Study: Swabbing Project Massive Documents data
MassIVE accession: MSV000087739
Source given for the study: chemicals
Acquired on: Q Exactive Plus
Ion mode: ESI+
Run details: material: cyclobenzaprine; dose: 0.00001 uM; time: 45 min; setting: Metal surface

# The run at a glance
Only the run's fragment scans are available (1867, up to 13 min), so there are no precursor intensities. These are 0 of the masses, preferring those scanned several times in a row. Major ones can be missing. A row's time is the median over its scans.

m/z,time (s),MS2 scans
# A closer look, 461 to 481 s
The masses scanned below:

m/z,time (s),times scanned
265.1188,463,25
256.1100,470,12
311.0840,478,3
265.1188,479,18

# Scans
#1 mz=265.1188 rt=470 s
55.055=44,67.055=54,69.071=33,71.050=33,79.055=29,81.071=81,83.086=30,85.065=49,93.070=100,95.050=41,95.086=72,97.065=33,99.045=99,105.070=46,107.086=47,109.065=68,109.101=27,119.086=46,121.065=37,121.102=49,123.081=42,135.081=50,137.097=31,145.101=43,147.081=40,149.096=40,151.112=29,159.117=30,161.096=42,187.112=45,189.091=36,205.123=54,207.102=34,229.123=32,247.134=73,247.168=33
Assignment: [M+H]+ of C13H16N2O4, probably Phenylacetylglutamine, NC(=O)CCC(NC(=O)Cc1ccccc1)C(=O)O. (p = 0.75). Class: Carboxylic acids and derivatives. A better scan would help confirm this.
Peak formulas, by exact mass: 207.102: C12H15O3+ (loss of CH2N2O); 189.091: C12H13O2+ (loss of CH4N2O2); 161.096: C11H13O+; 159.117: C12H15+; 151.112: C10H15O+; 149.096: C10H13O+; 147.081: C10H11O+; 145.101: C11H13+; 137.097: C9H13O+; 135.081: C9H11O+; 123.081: C8H11O+; 121.102: C9H13+; 121.065: C8H9O+ (piece *C(=O)Cc1ccccc1); 119.086: C9H11+; 109.101: C8H13+; 109.065: C7H9O+; 107.086: C8H11+; 105.070: C8H9+; 99.045: C5H7O2+; 97.065: C6H9O+; 95.086: C7H11+; 95.050: C6H7O+; 93.070: C7H9+ (piece *Cc1ccccc1); 85.065: C5H9O+; 83.086: C6H11+; 81.071: C6H9+; 79.055: C6H7+ (piece *c1ccccc1); 71.050: C4H7O+; 69.071: C5H9+; 67.055: C5H7+; 55.055: C4H7+
Candidates for C13H16N2O4 [M+H]+, with the chance of each: 75% Phenylacetylglutamine, NC(=O)CCC(NC(=O)Cc1ccccc1)C(=O)O; 25% not listed

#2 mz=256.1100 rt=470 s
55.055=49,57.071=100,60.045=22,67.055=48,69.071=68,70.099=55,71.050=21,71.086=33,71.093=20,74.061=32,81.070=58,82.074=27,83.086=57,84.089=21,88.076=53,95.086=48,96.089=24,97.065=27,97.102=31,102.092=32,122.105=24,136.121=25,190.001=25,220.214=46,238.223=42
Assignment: Tentative composition C13H19ClNO2+. (p = 0.63).
Peak formulas, by exact mass: 102.092: C5H12NO+; 97.102: C7H13+; 97.065: C6H9O+; 95.086: C7H11+; 88.076: C4H10NO+; 83.086: C6H11+; 81.070: C6H9+; 74.061: C3H8NO+; 71.086: C5H11+; 71.050: C4H7O+; 69.071: C5H9+; 67.055: C5H7+; 60.045: C2H6NO+; 57.071: C4H9+; 55.055: C4H7+

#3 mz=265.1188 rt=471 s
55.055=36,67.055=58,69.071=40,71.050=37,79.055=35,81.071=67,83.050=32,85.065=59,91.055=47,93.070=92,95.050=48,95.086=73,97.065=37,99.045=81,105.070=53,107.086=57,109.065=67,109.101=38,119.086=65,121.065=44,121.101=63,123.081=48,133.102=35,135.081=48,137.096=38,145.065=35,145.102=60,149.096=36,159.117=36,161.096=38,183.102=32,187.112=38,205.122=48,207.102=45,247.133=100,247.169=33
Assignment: Ion formula C13H17N2O4+; adduct and structure open. (p = 0.98). Class: Carboxylic acids and derivatives. A better scan would help confirm this.
Peak formulas, by exact mass: 207.102: C12H15O3+ (loss of CH2N2O); 183.102: C10H15O3+ (loss of C3H2N2O); 161.096: C11H13O+; 159.117: C12H15+; 149.096: C10H13O+; 145.102: C11H13+; 145.065: C10H9O+; 137.096: C9H13O+; 135.081: C9H11O+; 133.102: C10H13+; 123.081: C8H11O+; 121.101: C9H13+; 121.065: C8H9O+; 119.086: C9H11+; 109.101: C8H13+; 109.065: C7H9O+; 107.086: C8H11+; 105.070: C8H9+; 99.045: C5H7O2+; 97.065: C6H9O+; 95.086: C7H11+; 95.050: C6H7O+; 93.070: C7H9+; 91.055: C7H7+; 85.065: C5H9O+; 83.050: C5H7O+; 81.071: C6H9+; 79.055: C6H7+; 71.050: C4H7O+; 69.071: C5H9+; 67.055: C5H7+; 55.055: C4H7+

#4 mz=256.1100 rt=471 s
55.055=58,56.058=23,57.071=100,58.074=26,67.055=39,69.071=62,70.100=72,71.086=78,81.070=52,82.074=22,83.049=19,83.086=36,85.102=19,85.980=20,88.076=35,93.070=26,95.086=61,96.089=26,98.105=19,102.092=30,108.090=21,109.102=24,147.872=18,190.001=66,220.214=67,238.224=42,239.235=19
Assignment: Tentative composition C13H19ClNO2+. (p = 0.60).
Peak formulas, by exact mass: 109.102: C8H13+; 102.092: C5H12NO+; 95.086: C7H11+; 93.070: C7H9+; 88.076: C4H10NO+; 85.980: C3HClN+; 85.102: C6H13+; 83.086: C6H11+; 83.049: C5H7O+; 81.070: C6H9+; 71.086: C5H11+; 69.071: C5H9+; 67.055: C5H7+; 57.071: C4H9+; 55.055: C4H7+

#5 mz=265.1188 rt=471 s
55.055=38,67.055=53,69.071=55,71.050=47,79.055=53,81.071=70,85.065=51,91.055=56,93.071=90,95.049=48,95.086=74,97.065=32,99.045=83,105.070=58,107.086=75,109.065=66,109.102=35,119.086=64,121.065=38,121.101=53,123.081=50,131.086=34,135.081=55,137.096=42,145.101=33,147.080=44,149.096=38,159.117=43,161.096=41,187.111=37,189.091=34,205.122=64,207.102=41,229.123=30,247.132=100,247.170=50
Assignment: Ion formula C13H17N2O4+; adduct and structure open. A better scan would help confirm this. (p = 0.98).
Peak formulas, by exact mass: 207.102: C12H15O3+ (loss of CH2N2O); 189.091: C12H13O2+ (loss of CH4N2O2); 161.096: C11H13O+; 159.117: C12H15+; 149.096: C10H13O+; 147.080: C10H11O+; 145.101: C11H13+; 137.096: C9H13O+; 135.081: C9H11O+; 131.086: C10H11+; 123.081: C8H11O+; 121.101: C9H13+; 121.065: C8H9O+; 119.086: C9H11+; 109.102: C8H13+; 109.065: C7H9O+; 107.086: C8H11+; 105.070: C8H9+; 99.045: C5H7O2+; 97.065: C6H9O+; 95.086: C7H11+; 95.049: C6H7O+; 93.071: C7H9+; 91.055: C7H7+; 85.065: C5H9O+; 81.071: C6H9+; 79.055: C6H7+; 71.050: C4H7O+; 69.071: C5H9+; 67.055: C5H7+; 55.055: C4H7+

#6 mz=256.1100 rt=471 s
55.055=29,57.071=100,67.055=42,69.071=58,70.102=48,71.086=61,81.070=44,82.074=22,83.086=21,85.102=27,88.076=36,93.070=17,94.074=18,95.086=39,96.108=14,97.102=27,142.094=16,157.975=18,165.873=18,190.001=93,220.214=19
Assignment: C13H19ClNO2+; most likely C13H18ClNO2 as [M+H]+. No structure assigned. A better scan would help confirm this. (p = 0.75).
Peak formulas, by exact mass: 97.102: C7H13+; 95.086: C7H11+; 93.070: C7H9+; 88.076: C4H10NO+; 85.102: C6H13+; 83.086: C6H11+; 81.070: C6H9+; 71.086: C5H11+; 69.071: C5H9+; 67.055: C5H7+; 57.071: C4H9+; 55.055: C4H7+

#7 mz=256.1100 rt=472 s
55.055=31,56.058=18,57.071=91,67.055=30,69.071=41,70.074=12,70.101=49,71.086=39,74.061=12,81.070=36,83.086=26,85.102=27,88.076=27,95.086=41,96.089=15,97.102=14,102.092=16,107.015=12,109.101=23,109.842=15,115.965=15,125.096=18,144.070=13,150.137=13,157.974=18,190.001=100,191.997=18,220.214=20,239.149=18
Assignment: C13H19ClNO2+; most likely C13H18ClNO2 as [M+H]+. No structure assigned. A better scan would help confirm this. (p = 0.72).
Peak formulas, by exact mass: 125.096: C8H13O+; 109.101: C8H13+; 102.092: C5H12NO+; 97.102: C7H13+; 95.086: C7H11+; 88.076: C4H10NO+; 85.102: C6H13+; 83.086: C6H11+; 81.070: C6H9+; 74.061: C3H8NO+; 71.086: C5H11+; 69.071: C5H9+; 67.055: C5H7+; 57.071: C4H9+; 55.055: C4H7+

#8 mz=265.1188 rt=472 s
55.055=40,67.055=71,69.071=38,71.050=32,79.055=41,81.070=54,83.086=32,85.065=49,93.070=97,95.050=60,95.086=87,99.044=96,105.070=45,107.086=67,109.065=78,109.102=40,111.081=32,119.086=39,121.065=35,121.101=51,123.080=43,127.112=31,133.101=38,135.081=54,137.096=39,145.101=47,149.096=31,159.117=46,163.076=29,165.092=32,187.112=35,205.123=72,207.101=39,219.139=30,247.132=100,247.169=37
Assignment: Ion formula C13H17N2O4+; adduct and structure open. (p = 0.98). Class: Carboxylic acids and derivatives. A better scan would help confirm this.
Peak formulas, by exact mass: 207.101: C12H15O3+ (loss of CH2N2O); 165.092: C10H13O2+; 163.076: C10H11O2+; 159.117: C12H15+; 149.096: C10H13O+; 145.101: C11H13+; 137.096: C9H13O+; 135.081: C9H11O+; 133.101: C10H13+; 123.080: C8H11O+; 121.101: C9H13+; 121.065: C8H9O+; 119.086: C9H11+; 111.081: C7H11O+; 109.102: C8H13+; 109.065: C7H9O+; 107.086: C8H11+; 105.070: C8H9+; 99.044: C5H7O2+; 95.086: C7H11+; 95.050: C6H7O+; 93.070: C7H9+; 85.065: C5H9O+; 83.086: C6H11+; 81.070: C6H9+; 79.055: C6H7+; 71.050: C4H7O+; 69.071: C5H9+; 67.055: C5H7+; 55.055: C4H7+

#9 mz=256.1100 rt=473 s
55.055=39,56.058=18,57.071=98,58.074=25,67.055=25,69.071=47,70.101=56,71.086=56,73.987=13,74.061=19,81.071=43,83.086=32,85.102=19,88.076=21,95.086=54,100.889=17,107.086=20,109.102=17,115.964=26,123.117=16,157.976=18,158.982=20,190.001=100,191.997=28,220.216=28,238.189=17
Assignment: Tentative composition C13H19ClNO2+. A better scan would help confirm this. (p = 0.80).
Peak formulas, by exact mass: 123.117: C9H15+; 109.102: C8H13+; 107.086: C8H11+; 95.086: C7H11+; 88.076: C4H10NO+; 85.102: C6H13+; 83.086: C6H11+; 81.071: C6H9+; 74.061: C3H8NO+; 71.086: C5H11+; 69.071: C5H9+; 67.055: C5H7+; 57.071: C4H9+; 55.055: C4H7+

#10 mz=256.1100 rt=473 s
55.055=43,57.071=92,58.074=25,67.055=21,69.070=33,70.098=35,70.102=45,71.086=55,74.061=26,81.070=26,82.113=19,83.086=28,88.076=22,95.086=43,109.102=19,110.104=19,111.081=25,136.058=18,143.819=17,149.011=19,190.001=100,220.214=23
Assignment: C13H19ClNO2+; most likely C13H18ClNO2 as [M+H]+. No structure assigned. A better scan would help confirm this. (p = 0.77).
Peak formulas, by exact mass: 111.081: C7H11O+; 109.102: C8H13+; 95.086: C7H11+; 88.076: C4H10NO+; 83.086: C6H11+; 81.070: C6H9+; 74.061: C3H8NO+; 71.086: C5H11+; 69.070: C5H9+; 67.055: C5H7+; 57.071: C4H9+; 55.055: C4H7+

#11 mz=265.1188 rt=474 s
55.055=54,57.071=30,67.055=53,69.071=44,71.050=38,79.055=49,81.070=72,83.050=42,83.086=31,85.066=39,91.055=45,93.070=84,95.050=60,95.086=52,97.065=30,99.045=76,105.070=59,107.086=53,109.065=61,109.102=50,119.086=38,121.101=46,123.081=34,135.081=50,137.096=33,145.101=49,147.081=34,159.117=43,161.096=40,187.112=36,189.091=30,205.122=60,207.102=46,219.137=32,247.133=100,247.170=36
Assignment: Ion formula C13H17N2O4+; adduct and structure open. (p = 0.98). Class: Carboxylic acids and derivatives. A better scan would help confirm this.
Peak formulas, by exact mass: 207.102: C12H15O3+ (loss of CH2N2O); 189.091: C12H13O2+ (loss of CH4N2O2); 161.096: C11H13O+; 159.117: C12H15+; 147.081: C10H11O+; 145.101: C11H13+; 137.096: C9H13O+; 135.081: C9H11O+; 123.081: C8H11O+; 121.101: C9H13+; 119.086: C9H11+; 109.102: C8H13+; 109.065: C7H9O+; 107.086: C8H11+; 105.070: C8H9+; 99.045: C5H7O2+; 97.065: C6H9O+; 95.086: C7H11+; 95.050: C6H7O+; 93.070: C7H9+; 91.055: C7H7+; 85.066: C5H9O+; 83.086: C6H11+; 83.050: C5H7O+; 81.070: C6H9+; 79.055: C6H7+; 71.050: C4H7O+; 69.071: C5H9+; 67.055: C5H7+; 57.071: C4H9+; 55.055: C4H7+

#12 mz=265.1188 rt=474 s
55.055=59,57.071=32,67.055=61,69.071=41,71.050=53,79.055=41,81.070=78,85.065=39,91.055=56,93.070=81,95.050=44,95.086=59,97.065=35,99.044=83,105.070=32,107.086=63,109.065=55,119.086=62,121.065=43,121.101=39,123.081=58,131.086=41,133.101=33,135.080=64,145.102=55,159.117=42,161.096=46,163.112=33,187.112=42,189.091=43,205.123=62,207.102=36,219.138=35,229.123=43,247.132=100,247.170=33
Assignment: Ion formula C13H17N2O4+; adduct and structure open. (p = 0.98). Class: Carboxylic acids and derivatives. A better scan would help confirm this.
Peak formulas, by exact mass: 207.102: C12H15O3+ (loss of CH2N2O); 189.091: C12H13O2+ (loss of CH4N2O2); 163.112: C11H15O+; 161.096: C11H13O+; 159.117: C12H15+; 145.102: C11H13+; 135.080: C9H11O+; 133.101: C10H13+; 131.086: C10H11+; 123.081: C8H11O+; 121.101: C9H13+; 121.065: C8H9O+; 119.086: C9H11+; 109.065: C7H9O+; 107.086: C8H11+; 105.070: C8H9+; 99.044: C5H7O2+; 97.065: C6H9O+; 95.086: C7H11+; 95.050: C6H7O+; 93.070: C7H9+; 91.055: C7H7+; 85.065: C5H9O+; 81.070: C6H9+; 79.055: C6H7+; 71.050: C4H7O+; 69.071: C5H9+; 67.055: C5H7+; 57.071: C4H9+; 55.055: C4H7+

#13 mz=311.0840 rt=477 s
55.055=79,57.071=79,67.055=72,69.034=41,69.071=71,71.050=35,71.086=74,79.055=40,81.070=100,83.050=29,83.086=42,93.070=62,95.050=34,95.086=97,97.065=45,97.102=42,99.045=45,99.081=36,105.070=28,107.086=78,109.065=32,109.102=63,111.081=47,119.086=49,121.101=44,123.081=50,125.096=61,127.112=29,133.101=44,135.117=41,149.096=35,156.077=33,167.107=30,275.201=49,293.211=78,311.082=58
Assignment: Tentative composition C12H15N4O4S+. A better scan would help confirm this. (p = 0.54).
Peak formulas, by exact mass: 311.082: C12H15N4O4S+ precursor; 167.107: C10H15O2+; 156.077: C6H10N3O2+; 149.096: C10H13O+; 135.117: C10H15+; 133.101: C10H13+; 125.096: C8H13O+; 123.081: C8H11O+; 121.101: C9H13+; 119.086: C9H11+; 111.081: C7H11O+; 109.102: C8H13+; 109.065: C7H9O+; 107.086: C8H11+; 105.070: C8H9+; 99.081: C6H11O+; 99.045: C5H7O2+; 97.065: C6H9O+; 95.086: C7H11+; 95.050: C6H7O+; 93.070: C7H9+; 83.086: C6H11+; 83.050: C5H7O+; 81.070: C6H9+; 79.055: C6H7+; 71.086: C5H11+; 71.050: C4H7O+; 69.071: C5H9+; 69.034: C4H5O+; 67.055: C5H7+; 57.071: C4H9+; 55.055: C4H7+

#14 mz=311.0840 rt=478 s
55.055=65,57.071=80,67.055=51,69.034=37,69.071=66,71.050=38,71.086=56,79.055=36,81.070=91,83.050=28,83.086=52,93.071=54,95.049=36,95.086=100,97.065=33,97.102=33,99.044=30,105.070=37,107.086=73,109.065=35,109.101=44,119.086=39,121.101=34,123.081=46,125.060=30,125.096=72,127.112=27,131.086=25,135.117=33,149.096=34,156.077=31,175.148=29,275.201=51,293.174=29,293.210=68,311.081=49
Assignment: Tentative composition C12H15N4O4S+. A better scan would help confirm this. (p = 0.61).
Peak formulas, by exact mass: 311.081: C12H15N4O4S+ precursor; 156.077: C6H10N3O2+; 149.096: C10H13O+; 135.117: C10H15+; 131.086: C10H11+; 125.096: C8H13O+; 125.060: C7H9O2+; 123.081: C8H11O+; 121.101: C9H13+; 119.086: C9H11+; 109.101: C8H13+; 109.065: C7H9O+; 107.086: C8H11+; 105.070: C8H9+; 99.044: C5H7O2+; 97.065: C6H9O+; 95.086: C7H11+; 95.049: C6H7O+; 93.071: C7H9+; 83.086: C6H11+; 83.050: C5H7O+; 81.070: C6H9+; 79.055: C6H7+; 71.086: C5H11+; 71.050: C4H7O+; 69.071: C5H9+; 69.034: C4H5O+; 67.055: C5H7+; 57.071: C4H9+; 55.055: C4H7+

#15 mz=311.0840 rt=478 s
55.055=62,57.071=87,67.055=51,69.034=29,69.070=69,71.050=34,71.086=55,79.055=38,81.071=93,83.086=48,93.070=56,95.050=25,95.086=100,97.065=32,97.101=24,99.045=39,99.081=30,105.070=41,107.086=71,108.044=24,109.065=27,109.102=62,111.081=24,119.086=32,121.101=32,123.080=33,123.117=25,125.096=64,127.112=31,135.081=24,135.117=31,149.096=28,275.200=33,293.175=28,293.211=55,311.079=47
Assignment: Tentative composition C12H15N4O4S+. A better scan would help confirm this. (p = 0.59).
Peak formulas, by exact mass: 311.079: C12H15N4O4S+ precursor; 149.096: C10H13O+; 135.117: C10H15+; 135.081: C9H11O+; 125.096: C8H13O+; 123.117: C9H15+; 123.080: C8H11O+; 121.101: C9H13+; 119.086: C9H11+; 111.081: C7H11O+; 109.102: C8H13+; 109.065: C7H9O+; 108.044: C6H6NO+; 107.086: C8H11+; 105.070: C8H9+; 99.081: C6H11O+; 99.045: C5H7O2+; 97.065: C6H9O+; 95.086: C7H11+; 95.050: C6H7O+; 93.070: C7H9+; 83.086: C6H11+; 81.071: C6H9+; 79.055: C6H7+; 71.086: C5H11+; 71.050: C4H7O+; 69.070: C5H9+; 69.034: C4H5O+; 67.055: C5H7+; 57.071: C4H9+; 55.055: C4H7+

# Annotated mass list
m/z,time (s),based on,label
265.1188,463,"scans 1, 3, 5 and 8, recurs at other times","likely Phenylacetylglutamine, C13H16N2O4 [M+H]+ (perhaps background, or a peak's tail)"
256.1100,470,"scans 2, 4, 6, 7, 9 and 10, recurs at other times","probably C13H18ClNO2 [M+H]+ (perhaps background, or a peak's tail)"
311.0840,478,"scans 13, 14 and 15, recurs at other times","tentatively C12H15N4O4S+ (perhaps background, or a peak's tail)"
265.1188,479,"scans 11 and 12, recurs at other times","probably C13H17N2O4+ (perhaps background, or a peak's tail)"